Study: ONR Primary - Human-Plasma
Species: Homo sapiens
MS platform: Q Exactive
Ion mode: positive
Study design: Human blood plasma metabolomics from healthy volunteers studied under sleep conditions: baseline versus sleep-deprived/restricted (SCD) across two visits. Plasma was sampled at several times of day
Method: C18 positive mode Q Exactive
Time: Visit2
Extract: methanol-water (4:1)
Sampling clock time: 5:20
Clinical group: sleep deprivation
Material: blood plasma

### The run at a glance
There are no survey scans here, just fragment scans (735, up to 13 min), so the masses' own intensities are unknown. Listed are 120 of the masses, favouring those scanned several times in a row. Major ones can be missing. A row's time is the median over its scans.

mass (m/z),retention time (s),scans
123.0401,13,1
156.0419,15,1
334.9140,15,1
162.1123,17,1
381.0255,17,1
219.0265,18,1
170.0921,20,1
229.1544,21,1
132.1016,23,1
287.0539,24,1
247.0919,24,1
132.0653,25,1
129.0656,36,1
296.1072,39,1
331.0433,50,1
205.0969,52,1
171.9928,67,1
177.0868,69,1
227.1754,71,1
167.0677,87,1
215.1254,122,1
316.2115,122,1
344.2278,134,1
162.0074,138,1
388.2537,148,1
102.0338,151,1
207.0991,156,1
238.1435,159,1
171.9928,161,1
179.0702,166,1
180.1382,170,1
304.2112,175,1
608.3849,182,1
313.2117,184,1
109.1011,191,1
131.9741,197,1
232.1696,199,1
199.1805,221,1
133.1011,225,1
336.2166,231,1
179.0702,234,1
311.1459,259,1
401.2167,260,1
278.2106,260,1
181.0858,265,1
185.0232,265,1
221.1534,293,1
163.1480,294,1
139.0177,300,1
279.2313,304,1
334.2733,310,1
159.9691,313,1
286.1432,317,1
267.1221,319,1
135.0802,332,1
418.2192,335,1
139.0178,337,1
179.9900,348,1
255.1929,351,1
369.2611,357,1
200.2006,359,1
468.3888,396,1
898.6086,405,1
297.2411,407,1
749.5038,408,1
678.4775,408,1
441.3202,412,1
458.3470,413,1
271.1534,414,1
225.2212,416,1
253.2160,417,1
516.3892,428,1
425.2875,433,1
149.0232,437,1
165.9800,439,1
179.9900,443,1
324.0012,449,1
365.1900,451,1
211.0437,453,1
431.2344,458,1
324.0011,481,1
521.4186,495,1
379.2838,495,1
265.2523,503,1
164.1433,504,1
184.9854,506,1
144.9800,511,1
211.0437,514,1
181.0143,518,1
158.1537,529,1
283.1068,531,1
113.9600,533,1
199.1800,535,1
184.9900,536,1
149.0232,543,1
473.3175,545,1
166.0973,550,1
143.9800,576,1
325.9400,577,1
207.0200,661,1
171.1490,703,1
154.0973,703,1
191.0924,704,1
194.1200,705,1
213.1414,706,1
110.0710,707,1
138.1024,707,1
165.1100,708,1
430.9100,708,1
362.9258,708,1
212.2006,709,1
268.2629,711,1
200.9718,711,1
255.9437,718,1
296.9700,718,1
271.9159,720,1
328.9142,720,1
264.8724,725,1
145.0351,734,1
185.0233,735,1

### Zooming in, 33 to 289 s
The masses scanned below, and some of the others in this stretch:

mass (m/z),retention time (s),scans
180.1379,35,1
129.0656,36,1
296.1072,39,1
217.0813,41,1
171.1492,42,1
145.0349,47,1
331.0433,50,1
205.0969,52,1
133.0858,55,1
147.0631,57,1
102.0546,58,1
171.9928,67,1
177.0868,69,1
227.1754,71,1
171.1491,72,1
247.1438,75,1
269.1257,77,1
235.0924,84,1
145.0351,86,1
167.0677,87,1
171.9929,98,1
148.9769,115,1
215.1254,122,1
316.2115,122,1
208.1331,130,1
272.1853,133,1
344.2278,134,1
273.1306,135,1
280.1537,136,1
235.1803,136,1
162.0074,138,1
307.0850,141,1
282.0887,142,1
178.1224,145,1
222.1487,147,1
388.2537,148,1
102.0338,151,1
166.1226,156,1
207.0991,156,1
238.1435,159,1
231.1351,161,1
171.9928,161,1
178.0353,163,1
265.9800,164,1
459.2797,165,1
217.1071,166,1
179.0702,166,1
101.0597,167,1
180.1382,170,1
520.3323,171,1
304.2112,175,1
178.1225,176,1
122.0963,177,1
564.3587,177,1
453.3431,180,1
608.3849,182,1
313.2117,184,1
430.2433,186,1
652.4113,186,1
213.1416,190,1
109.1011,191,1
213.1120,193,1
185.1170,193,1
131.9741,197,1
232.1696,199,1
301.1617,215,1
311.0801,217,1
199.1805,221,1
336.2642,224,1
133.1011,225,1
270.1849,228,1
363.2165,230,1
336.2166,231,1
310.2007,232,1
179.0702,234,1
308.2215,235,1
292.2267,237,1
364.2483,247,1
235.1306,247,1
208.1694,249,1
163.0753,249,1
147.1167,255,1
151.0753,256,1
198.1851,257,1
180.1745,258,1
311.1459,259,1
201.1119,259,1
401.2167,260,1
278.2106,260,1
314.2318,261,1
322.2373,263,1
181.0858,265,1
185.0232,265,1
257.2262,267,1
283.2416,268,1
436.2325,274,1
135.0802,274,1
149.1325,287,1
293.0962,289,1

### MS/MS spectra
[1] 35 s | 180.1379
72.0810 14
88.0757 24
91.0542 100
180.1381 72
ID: Ion formula C11H18NO+; adduct and structure open.
Peaks: 72.0810 C4H10N+ | 88.0757 C4H10NO+ loss of C7H8 | 91.0542 C7H7+ loss of C4H11NO | 180.1381 precursor

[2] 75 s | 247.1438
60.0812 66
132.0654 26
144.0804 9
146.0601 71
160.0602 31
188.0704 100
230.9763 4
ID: Ion formula C14H19N2O2+; adduct and structure open. Class: Carboxylic acids and derivatives.
Peaks: 60.0812 C3H10N+ | 144.0804 C10H10N+ | 146.0601 C9H8NO+ | 188.0704 C11H10NO2+ loss of C3H9N

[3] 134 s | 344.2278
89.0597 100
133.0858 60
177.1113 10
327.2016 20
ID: [M+NH4]+ of C14H30O8: heptaethylene glycol, OCCOCCOCCOCCOCCOCCOCCO.
Possible structures for C14H30O8 [M+NH4]+ (probability): heptaethylene glycol, OCCOCCOCCOCCOCCOCCOCCO 0.96 | other 0.04
Peaks: 89.0597 C4H9O2+ (*CCOCCO) | 133.0858 C6H13O3+ (*CCOCCOCCO) | 177.1113 C8H17O4+ (*CCOCCOCCOCCO) | 327.2016 C14H31O8+ loss of NH3

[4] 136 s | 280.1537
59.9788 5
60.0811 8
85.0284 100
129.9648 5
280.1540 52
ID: Ion formula C15H22NO4+; adduct and structure open.
Peaks: 60.0811 C3H10N+ | 85.0284 C4H5O2+ | 280.1540 precursor

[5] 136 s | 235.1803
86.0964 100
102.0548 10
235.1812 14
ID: C14H23N2O+; most likely C14H22N2O as [M+H]+. No structure assigned. Class: Benzene and substituted derivatives.
Peaks: 86.0964 C5H12N+ | 235.1812 precursor

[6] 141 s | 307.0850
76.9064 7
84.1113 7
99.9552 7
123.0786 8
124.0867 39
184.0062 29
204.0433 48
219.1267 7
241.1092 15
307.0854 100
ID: C13H15N4O3S+; most likely C13H14N4O3S as [M+H]+. No structure assigned. Class: Benzene and substituted derivatives.
Possible structures for C13H14N4O3S [M+H]+ (probability): Cc1cc(C)nc(NS(=O)(=O)c2ccc(NC=O)cc2)n1 0.45 | formylsulfamethin, Cc1cc(NS(=O)(=O)c2ccc(NC=O)cc2)nc(C)n1 0.11 | C=Nc1ccc(S(=O)(=O)Nc2nc(C)cc(C)n2)cc1O (in silico) 0.03 | other 0.41
Peaks: 123.0786 C6H9N3+• | 124.0867 C6H10N3+ | 184.0062 C7H6NO3S+ | 204.0433 C6H10N3O3S+ | 241.1092 C13H13N4O+ loss of H2O2S | 307.0854 precursor

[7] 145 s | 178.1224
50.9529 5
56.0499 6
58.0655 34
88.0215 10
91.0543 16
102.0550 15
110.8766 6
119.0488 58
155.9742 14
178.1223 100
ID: Ion formula C11H16NO+; adduct and structure open.
Possible structures for C11H16NO [M]+ (probability): (3-formylphenyl)methyl-trimethylazanium, C[N+](C)(C)Cc1cccc(C=O)c1 0.34 | (2-formylphenyl)methyl-trimethylazanium, C[N+](C)(C)Cc1ccccc1C=O 0.27 | trimethyl(phenacyl)azanium, C[N+](C)(C)CC(=O)c1ccccc1 0.16 | (4-formylphenyl)methyl-trimethylazanium, C[N+](C)(C)Cc1ccc(C=O)cc1 0.04 | other 0.19
Peaks: 56.0499 C3H6N+ | 58.0655 C3H8N+ | 91.0543 C7H7+ loss of C4H9NO | 119.0488 C8H7O+ loss of C3H9N | 178.1223 precursor

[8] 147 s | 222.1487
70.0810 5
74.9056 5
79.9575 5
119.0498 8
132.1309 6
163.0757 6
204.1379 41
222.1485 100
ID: Ion formula C13H20NO2+; adduct and structure open.
Peaks: 119.0498 C8H7O+ | 163.0757 C10H11O2+ loss of C3H9N | 204.1379 C13H18NO+ loss of H2O | 222.1485 precursor

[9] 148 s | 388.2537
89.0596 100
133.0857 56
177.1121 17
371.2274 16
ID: [M+NH4]+ of C16H34O9: Octaethylene glycol, OCCOCCOCCOCCOCCOCCOCCOCCO.
Possible structures for C16H34O9 [M+NH4]+ (probability): Octaethylene glycol, OCCOCCOCCOCCOCCOCCOCCOCCO 0.90 | other 0.10
Peaks: 89.0596 C4H9O2+ (*CCOCCO) | 133.0857 C6H13O3+ (*CCOCCOCCO) | 177.1121 C8H17O4+ (*CCOCCOCCOCCO) | 371.2274 C16H35O9+ loss of NH3

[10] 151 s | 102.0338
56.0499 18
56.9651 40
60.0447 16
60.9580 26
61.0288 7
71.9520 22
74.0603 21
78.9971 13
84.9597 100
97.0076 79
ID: No annotation.

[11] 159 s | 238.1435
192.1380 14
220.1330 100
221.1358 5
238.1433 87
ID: C13H20NO3+; most likely C13H19NO3 as [M+H]+. No structure assigned.
Peaks: 192.1380 C12H18NO+ loss of CH2O2 | 220.1330 C13H18NO2+ loss of H2O | 238.1433 precursor

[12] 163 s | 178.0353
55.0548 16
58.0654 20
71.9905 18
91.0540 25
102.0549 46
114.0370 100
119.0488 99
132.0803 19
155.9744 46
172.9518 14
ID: Likely sulforaphane, C[S+]([O-])CCCCN=C=S (C6H11NOS2, [M+H]+).

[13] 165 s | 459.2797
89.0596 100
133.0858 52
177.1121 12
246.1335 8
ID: [M+H]+ of C20H42O11: decaethylene glycol, OCCOCCOCCOCCOCCOCCOCCOCCOCCOCCO. Class: Organooxygen compounds.
Possible structures for C20H42O11 [M+H]+ (probability): decaethylene glycol, OCCOCCOCCOCCOCCOCCOCCOCCOCCOCCO 0.90 | other 0.10
Peaks: 89.0596 C4H9O2+ (*CCOCCO) | 133.0858 C6H13O3+ (*CCOCCOCCO) | 177.1121 C8H17O4+ (*CCOCCOCCOCCO)

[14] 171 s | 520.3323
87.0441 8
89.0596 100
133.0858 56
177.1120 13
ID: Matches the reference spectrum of undecaethylene glycol. Formula C22H46O12, ion [M+NH4]+, structure C(CO)OCCOCCOCCOCCOCCOCCOCCOCCOCCOCCO.
Peaks: 87.0441 C4H7O2+ | 89.0596 C4H9O2+ (*CCOCCO) | 133.0858 C6H13O3+ (*CCOCCOCCO) | 177.1120 C8H17O4+ (*CCOCCOCCOCCO)

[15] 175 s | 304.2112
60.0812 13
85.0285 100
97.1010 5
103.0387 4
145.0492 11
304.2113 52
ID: Fragments are those of a acylcarnitine. Mass fits CAR 8:0;O, C15H29NO5, as [M+H]+.
Peaks: 60.0812 C3H10N+ | 85.0285 C4H5O2+ | 97.1010 C7H13+ | 103.0387 C4H7O3+ | 145.0492 C6H9O4+ | 304.2113 precursor

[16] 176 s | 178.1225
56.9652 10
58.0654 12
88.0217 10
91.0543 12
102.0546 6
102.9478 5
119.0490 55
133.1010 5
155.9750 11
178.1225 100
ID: Ion formula C11H16NO+; adduct and structure open.
Possible structures for C11H16NO [M]+ (probability): trimethyl(phenacyl)azanium, C[N+](C)(C)CC(=O)c1ccccc1 0.23 | (3-formylphenyl)methyl-trimethylazanium, C[N+](C)(C)Cc1cccc(C=O)c1 0.18 | (2-formylphenyl)methyl-trimethylazanium, C[N+](C)(C)Cc1ccccc1C=O 0.17 | (4-formylphenyl)methyl-trimethylazanium, C[N+](C)(C)Cc1ccc(C=O)cc1 0.04 | other 0.38
Peaks: 58.0654 C3H8N+ | 91.0543 C7H7+ loss of C4H9NO | 119.0490 C8H7O+ loss of C3H9N | 133.1010 C10H13+ loss of CH3NO | 178.1225 precursor

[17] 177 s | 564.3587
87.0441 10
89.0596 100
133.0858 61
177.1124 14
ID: Tentative: dodecaethylene glycol (C24H50O13, [M+NH4]+), OCCOCCOCCOCCOCCOCCOCCOCCOCCOCCOCCOCCO, or a close isomer. (Organic oxygen compounds > Organooxygen compounds).
Peaks: 87.0441 C4H7O2+ | 89.0596 C4H9O2+ | 133.0858 C6H13O3+ | 177.1124 C8H17O4+

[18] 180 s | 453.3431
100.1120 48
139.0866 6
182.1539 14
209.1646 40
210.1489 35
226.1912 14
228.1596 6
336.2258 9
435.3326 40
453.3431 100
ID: Ion formula C24H45N4O4+; adduct and structure open.
Peaks: 100.1120 C6H14N+ | 139.0866 C7H11N2O+ | 182.1539 C11H20NO+ | 209.1646 C12H21N2O+ | 210.1489 C12H20NO2+ | 226.1912 C12H24N3O+ | 228.1596 C12H22NO3+ | 435.3326 C24H43N4O3+ loss of H2O | 453.3431 precursor

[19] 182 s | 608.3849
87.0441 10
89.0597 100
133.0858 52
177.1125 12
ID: [M+NH4]+ of C26H54O14: HO-PEG13-OH, OCCOCCOCCOCCOCCOCCOCCOCCOCCOCCOCCOCCOCCO. Class: Organooxygen compounds.
Possible structures for C26H54O14 [M+NH4]+ (probability): HO-PEG13-OH, OCCOCCOCCOCCOCCOCCOCCOCCOCCOCCOCCOCCOCCO 0.97 | other 0.03
Peaks: 87.0441 C4H7O2+ | 89.0597 C4H9O2+ (*CCOCCO) | 133.0858 C6H13O3+ (*CCOCCOCCO) | 177.1125 C8H17O4+ (*CCOCCOCCOCCO)

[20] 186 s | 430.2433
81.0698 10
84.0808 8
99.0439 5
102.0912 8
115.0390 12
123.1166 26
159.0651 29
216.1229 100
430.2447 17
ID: Ion formula C21H36NO8+; adduct and structure open.
Peaks: 81.0698 C6H9+ | 84.0808 C5H10N+ | 99.0439 C5H7O2+ | 102.0912 C5H12NO+ | 115.0390 C5H7O3+ | 123.1166 C9H15+ | 159.0651 C7H11O4+ | 216.1229 C10H18NO4+ | 430.2447 precursor

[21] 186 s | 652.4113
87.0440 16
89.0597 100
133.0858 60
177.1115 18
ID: Level 3: C28H58O15 | [M+NH4]+ | HO-PEG14-OH or isomer | OCCOCCOCCOCCOCCOCCOCCOCCOCCOCCOCCOCCOCCOCCO.
Peaks: 87.0440 C4H7O2+ | 89.0597 C4H9O2+ | 133.0858 C6H13O3+ | 177.1115 C8H17O4+

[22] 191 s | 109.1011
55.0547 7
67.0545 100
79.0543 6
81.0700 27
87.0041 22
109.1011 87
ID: Ion formula C8H13+; adduct and structure open.
Peaks: 55.0547 C4H7+ loss of C4H6 | 67.0545 C5H7+ loss of C3H6 | 79.0543 C6H7+ loss of C2H6 | 81.0700 C6H9+ loss of C2H4 | 109.1011 precursor

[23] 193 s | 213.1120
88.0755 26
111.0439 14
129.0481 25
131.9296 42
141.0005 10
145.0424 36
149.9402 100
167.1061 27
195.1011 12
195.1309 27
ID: Tentative composition C11H17O4+. This spectrum alone may not be enough to confirm it. Much of the strong signal is not assigned to this ion.

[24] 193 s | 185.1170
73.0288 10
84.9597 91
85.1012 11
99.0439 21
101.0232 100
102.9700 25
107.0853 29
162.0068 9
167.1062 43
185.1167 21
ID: Ion formula C10H17O3+; adduct and structure open.
Possible structures for C10H16O3 [M+H]+ (probability): [2-(2-methylpent-3-enyl)-1,3-dioxol-4-yl]methanol, CC=CC(C)CC1OC=C(CO)O1 0.12 | 7-butan-2-yloxepane-2,5-dione, CCC(C)C1CC(=O)CCC(=O)O1 0.03 | other 0.85
Peaks: 73.0288 C3H5O2+ | 85.1012 C6H13+ | 99.0439 C5H7O2+ loss of C5H10O | 101.0232 C4H5O3+ loss of C6H12 | 107.0853 C8H11+ loss of C2H6O3 | 167.1062 C10H15O2+ loss of H2O | 185.1167 precursor

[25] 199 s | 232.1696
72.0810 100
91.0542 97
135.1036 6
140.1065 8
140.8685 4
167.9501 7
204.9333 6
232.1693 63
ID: Tentative composition C15H22NO+.
Peaks: 72.0810 C4H10N+ | 91.0542 C7H7+ | 140.1065 C8H14NO+ loss of C7H8 | 232.1693 precursor

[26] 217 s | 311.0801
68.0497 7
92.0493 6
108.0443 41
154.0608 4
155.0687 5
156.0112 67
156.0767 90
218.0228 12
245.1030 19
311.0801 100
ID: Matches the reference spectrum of Sulfadimethoxine. Formula C12H14N4O4S, ion [M+H]+, structure c1(OC)cc(NS(=O)(=O)c2ccc(N)cc2)nc(OC)n1. The isomer Sulfadoxine (COc1ncnc(NS(=O)(=O)c2ccc(N)cc2)c1OC) fits about as well. Compound class: Benzenoids > Benzene and substituted derivatives.
Peaks: 92.0493 C6H6N+ | 108.0443 C6H6NO+ | 154.0608 C6H8N3O2+ | 156.0112 C6H6NO2S+ | 156.0767 C6H10N3O2+ | 218.0228 C6H8N3O4S+ loss of C6H7N | 245.1030 C12H13N4O2+ loss of H2O2S | 311.0801 precursor

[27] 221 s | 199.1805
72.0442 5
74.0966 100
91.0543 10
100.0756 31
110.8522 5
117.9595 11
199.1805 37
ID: C11H23N2O+; most likely C11H22N2O as [M+H]+. No structure assigned.
Possible structures for C11H22N2O [M+H]+ (probability): 3-cyclohexyl-1,1-diethylurea, CCN(CC)C(=O)NC1CCCCC1 0.20 | other 0.80
Peaks: 72.0442 C3H6NO+ | 74.0966 C4H12N+ | 91.0543 C7H7+ | 100.0756 C5H10NO+ loss of C6H13N | 199.1805 precursor

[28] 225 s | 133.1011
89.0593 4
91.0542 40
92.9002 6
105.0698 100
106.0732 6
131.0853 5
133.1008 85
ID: Ion formula C10H13+; adduct and structure open.
Peaks: 91.0542 C7H7+ loss of C3H6 | 105.0698 C8H9+ loss of C2H4 | 133.1008 precursor

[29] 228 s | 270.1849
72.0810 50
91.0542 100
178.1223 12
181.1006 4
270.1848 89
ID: Ion formula C18H24NO+; adduct and structure open. Class: Benzene and substituted derivatives.
Peaks: 72.0810 C4H10N+ | 91.0542 C7H7+ | 178.1223 C11H16NO+ loss of C7H8 | 181.1006 C14H13+ loss of C4H11NO | 270.1848 precursor

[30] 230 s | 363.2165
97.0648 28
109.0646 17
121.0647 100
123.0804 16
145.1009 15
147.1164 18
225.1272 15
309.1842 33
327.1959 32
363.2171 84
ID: Level 2: Hydrocortisone | C21H30O5 | [M+H]+ | C1(=O)C=C2CCC3C(C(O)CC4(C)C3CCC4(O)C(=O)CO)C2(C)CC1.
Peaks: 97.0648 C6H9O+ | 109.0646 C7H9O+ | 121.0647 C8H9O+ | 123.0804 C8H11O+ | 145.1009 C11H13+ | 147.1164 C11H15+ | 309.1842 C21H25O2+ loss of 3 H2O | 327.1959 C21H27O3+ loss of 2 H2O | 363.2171 precursor

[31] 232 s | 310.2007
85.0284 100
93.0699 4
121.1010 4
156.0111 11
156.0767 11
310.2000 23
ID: Ion formula C17H28NO4+; adduct and structure open.
Peaks: 85.0284 C4H5O2+ | 93.0699 C7H9+ | 121.1010 C9H13+ | 310.2000 precursor

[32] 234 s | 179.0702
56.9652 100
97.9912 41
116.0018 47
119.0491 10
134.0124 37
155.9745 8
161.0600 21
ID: Tentative composition C10H11O3+. This ion alone may not settle the call. Much of the strong signal is not assigned to this ion.

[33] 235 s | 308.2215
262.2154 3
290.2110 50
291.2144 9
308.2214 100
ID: C18H30NO3+; most likely C18H29NO3 as [M+H]+. No structure assigned.
Possible structures for C18H29NO3 [M+H]+ (probability): 1-hydroxy-12-(5-hydroxy-6-methylpyridin-2-yl)dodecan-6-one, Cc1nc(CCCCCCC(=O)CCCCCO)ccc1O 0.06 | 12-(4-hydroxyanilino)dodecanoic acid, O=C(O)CCCCCCCCCCCNc1ccc(O)cc1 0.04 | O=C(O)CC1(CN2CC3(CCCCC3)CC2=O)CCCCC1 0.03 | other 0.87
Peaks: 262.2154 C17H28NO+ loss of CH2O2 | 290.2110 C18H28NO2+ loss of H2O | 308.2214 precursor

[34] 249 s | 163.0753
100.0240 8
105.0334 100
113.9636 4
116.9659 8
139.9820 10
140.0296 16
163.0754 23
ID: Ion formula C10H11O2+; adduct and structure open.
Possible structures (probability): 3-hydroxypropyl benzoate, O=C(OCCCO)c1ccccc1 as [M+H-H2O]+ 0.05 | Benzoylacetone, CC(=O)CC(=O)c1ccccc1 as [M+H]+ 0.05 | Allyl benzoate, C=CCOC(=O)c1ccccc1 as [M+H]+ 0.04 | other 0.86
Peaks: 105.0334 C7H5O+ loss of C3H6O | 163.0754 precursor

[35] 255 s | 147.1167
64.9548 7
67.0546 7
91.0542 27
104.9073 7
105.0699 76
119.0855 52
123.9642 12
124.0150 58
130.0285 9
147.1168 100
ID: Ion formula C11H15+; adduct and structure open.
Peaks: 67.0546 C5H7+ loss of C6H8 | 91.0542 C7H7+ loss of C4H8 | 105.0699 C8H9+ loss of C3H6 | 119.0855 C9H11+ loss of C2H4 | 147.1168 precursor

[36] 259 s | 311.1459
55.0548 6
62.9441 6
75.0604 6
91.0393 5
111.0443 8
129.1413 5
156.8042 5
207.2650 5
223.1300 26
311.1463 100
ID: Tentative composition C14H24NaO6+. This scan alone may not settle the call.
Peaks: 55.0548 C4H7+ | 91.0393 C3H7O3+ | 111.0443 C6H7O2+ | 223.1300 C11H20NaO3+ loss of C3H4O3 | 311.1463 precursor

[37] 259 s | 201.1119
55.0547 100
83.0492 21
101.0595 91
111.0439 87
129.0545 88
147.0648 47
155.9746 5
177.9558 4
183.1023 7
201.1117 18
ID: Ion formula C10H17O4+; adduct and structure open. May be an in-source fragment.
Peaks: 55.0547 C4H7+ | 83.0492 C5H7O+ | 101.0595 C5H9O2+ | 111.0439 C6H7O2+ loss of C4H10O2 | 129.0545 C6H9O3+ loss of C4H8O | 147.0648 C6H11O4+ loss of C4H6 | 183.1023 C10H15O3+ loss of H2O | 201.1117 precursor

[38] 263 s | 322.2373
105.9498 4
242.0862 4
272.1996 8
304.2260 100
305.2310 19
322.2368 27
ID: C19H32NO3+; most likely C19H31NO3 as [M+H]+. No structure assigned.
Peaks: 304.2260 C19H30NO2+ loss of H2O | 322.2368 precursor

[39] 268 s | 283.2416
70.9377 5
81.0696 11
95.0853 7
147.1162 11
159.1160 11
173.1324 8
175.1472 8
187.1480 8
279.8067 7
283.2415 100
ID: Ion formula C21H31+; adduct and structure open.
Peaks: 81.0696 C6H9+ | 95.0853 C7H11+ | 147.1162 C11H15+ | 159.1160 C12H15+ | 173.1324 C13H17+ | 175.1472 C13H19+ | 187.1480 C14H19+ loss of C7H12 | 283.2415 precursor

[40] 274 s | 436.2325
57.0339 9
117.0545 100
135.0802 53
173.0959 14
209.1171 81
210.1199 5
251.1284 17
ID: C23H34NO7+; most likely C23H30O7 as [M+NH4]+. No structure assigned.
Possible structures for C23H30O7 [M+NH4]+ (probability): CC(=O)OCC(O)COc1ccc(C(C)(C)c2ccc(OCC(O)CO)cc2)cc1 (in silico) 0.20 | CC(=O)OC(CO)COc1ccc(C(C)(C)c2ccc(OCC(O)CO)cc2)cc1 (in silico) 0.04 | other 0.76
Peaks: 57.0339 C3H5O+ | 117.0545 C5H9O3+ | 135.0802 C9H11O+ | 173.0959 C12H13O+ | 209.1171 C12H17O3+ | 251.1284 C14H19O4+

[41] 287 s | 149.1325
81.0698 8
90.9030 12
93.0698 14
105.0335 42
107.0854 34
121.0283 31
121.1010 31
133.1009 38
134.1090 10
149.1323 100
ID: Ion formula C11H17+; adduct and structure open.
Peaks: 81.0698 C6H9+ loss of C5H8 | 93.0698 C7H9+ loss of C4H8 | 107.0854 C8H11+ loss of C3H6 | 121.1010 C9H13+ loss of C2H4 | 133.1009 C10H13+ loss of CH4 | 134.1090 C10H14+• | 149.1323 precursor

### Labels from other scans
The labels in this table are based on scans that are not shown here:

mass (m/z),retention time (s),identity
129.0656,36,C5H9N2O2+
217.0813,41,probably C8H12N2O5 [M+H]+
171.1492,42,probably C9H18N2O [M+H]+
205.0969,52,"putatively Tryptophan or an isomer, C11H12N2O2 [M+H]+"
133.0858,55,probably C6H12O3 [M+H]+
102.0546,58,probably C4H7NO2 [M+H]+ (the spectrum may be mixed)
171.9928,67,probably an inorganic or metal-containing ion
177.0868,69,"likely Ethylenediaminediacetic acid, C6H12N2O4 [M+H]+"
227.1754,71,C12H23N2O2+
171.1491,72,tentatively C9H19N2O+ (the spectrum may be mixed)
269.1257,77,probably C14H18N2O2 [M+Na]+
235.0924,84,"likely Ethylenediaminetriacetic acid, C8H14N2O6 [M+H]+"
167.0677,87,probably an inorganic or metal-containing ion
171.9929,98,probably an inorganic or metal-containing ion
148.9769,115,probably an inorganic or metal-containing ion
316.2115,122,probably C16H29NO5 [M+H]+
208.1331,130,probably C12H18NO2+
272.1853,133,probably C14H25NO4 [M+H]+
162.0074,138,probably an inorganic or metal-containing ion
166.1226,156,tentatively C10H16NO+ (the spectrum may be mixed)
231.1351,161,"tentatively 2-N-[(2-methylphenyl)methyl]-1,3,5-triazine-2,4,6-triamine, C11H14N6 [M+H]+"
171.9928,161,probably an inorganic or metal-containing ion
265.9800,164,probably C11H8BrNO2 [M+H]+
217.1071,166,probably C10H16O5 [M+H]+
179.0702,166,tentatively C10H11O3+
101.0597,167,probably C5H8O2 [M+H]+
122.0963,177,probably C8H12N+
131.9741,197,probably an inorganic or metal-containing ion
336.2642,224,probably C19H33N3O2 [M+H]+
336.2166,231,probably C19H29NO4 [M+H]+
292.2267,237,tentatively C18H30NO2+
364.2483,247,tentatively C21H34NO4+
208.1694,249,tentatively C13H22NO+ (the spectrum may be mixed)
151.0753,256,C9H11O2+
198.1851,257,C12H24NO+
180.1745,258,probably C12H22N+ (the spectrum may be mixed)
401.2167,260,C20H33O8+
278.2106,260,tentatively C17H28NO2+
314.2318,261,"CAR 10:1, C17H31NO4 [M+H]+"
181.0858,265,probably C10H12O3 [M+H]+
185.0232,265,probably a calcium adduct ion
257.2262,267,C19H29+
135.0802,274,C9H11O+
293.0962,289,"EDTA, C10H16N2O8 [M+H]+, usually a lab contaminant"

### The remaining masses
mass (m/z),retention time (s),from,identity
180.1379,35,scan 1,C11H18NO+
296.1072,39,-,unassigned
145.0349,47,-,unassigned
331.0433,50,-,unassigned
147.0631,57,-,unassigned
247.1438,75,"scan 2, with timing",probably [M+H]+ of the molecule that gives 269.1257 (C14H18N2O2)
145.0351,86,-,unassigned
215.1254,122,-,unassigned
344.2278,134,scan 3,"heptaethylene glycol, C14H30O8 [M+NH4]+, usually a lab contaminant"
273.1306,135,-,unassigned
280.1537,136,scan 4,C15H22NO4+
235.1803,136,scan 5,probably C14H22N2O [M+H]+
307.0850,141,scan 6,probably C13H14N4O3S [M+H]+
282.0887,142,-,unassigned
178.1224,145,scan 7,C11H16NO+
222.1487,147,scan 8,C13H20NO2+
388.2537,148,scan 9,"Octaethylene glycol, C16H34O9 [M+NH4]+, usually a lab contaminant"
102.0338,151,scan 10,unassigned
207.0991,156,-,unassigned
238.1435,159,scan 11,probably C13H19NO3 [M+H]+
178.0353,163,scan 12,"likely sulforaphane, C6H11NOS2 [M+H]+"
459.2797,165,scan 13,"decaethylene glycol, C20H42O11 [M+H]+, usually a lab contaminant"
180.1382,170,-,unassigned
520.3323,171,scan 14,"putatively undecaethylene glycol, C22H46O12 [M+NH4]+, usually a lab contaminant"
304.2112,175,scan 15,"CAR 8:0;O, C15H29NO5 [M+H]+"
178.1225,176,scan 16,C11H16NO+
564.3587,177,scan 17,"tentatively dodecaethylene glycol or an isomer, C24H50O13 [M+NH4]+, usually a lab contaminant"
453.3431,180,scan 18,C24H45N4O4+
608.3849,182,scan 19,"HO-PEG13-OH, C26H54O14 [M+NH4]+, usually a lab contaminant"
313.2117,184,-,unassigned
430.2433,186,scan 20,C21H36NO8+
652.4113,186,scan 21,"tentatively HO-PEG14-OH or an isomer, C28H58O15 [M+NH4]+, usually a lab contaminant"
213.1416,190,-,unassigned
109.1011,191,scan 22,C8H13+
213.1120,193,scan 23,tentatively C11H17O4+ (the spectrum may be mixed)
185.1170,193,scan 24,C10H17O3+
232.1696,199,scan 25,tentatively C15H22NO+
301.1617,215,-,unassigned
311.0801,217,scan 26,"putatively Sulfadimethoxine or an isomer, C12H14N4O4S [M+H]+, often an added standard"
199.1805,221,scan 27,probably C11H22N2O [M+H]+
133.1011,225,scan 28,C10H13+
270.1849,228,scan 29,C18H24NO+
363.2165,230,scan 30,"putatively Hydrocortisone, C21H30O5 [M+H]+"
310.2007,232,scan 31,C17H28NO4+
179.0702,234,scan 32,tentatively C10H11O3+ (the spectrum may be mixed)
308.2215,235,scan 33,probably C18H29NO3 [M+H]+
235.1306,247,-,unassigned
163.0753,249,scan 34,C10H11O2+
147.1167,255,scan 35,C11H15+
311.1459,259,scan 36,tentatively C14H24NaO6+
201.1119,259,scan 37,C10H17O4+
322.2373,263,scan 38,probably C19H31NO3 [M+H]+
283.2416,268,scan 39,C21H31+
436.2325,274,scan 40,probably C23H30O7 [M+NH4]+
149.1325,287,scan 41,C11H17+

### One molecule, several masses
- At 77 s, 2 masses probably come from one molecule, C14H18N2O2: 269.1257 [M+Na]+ and 247.1438 [M+H]+.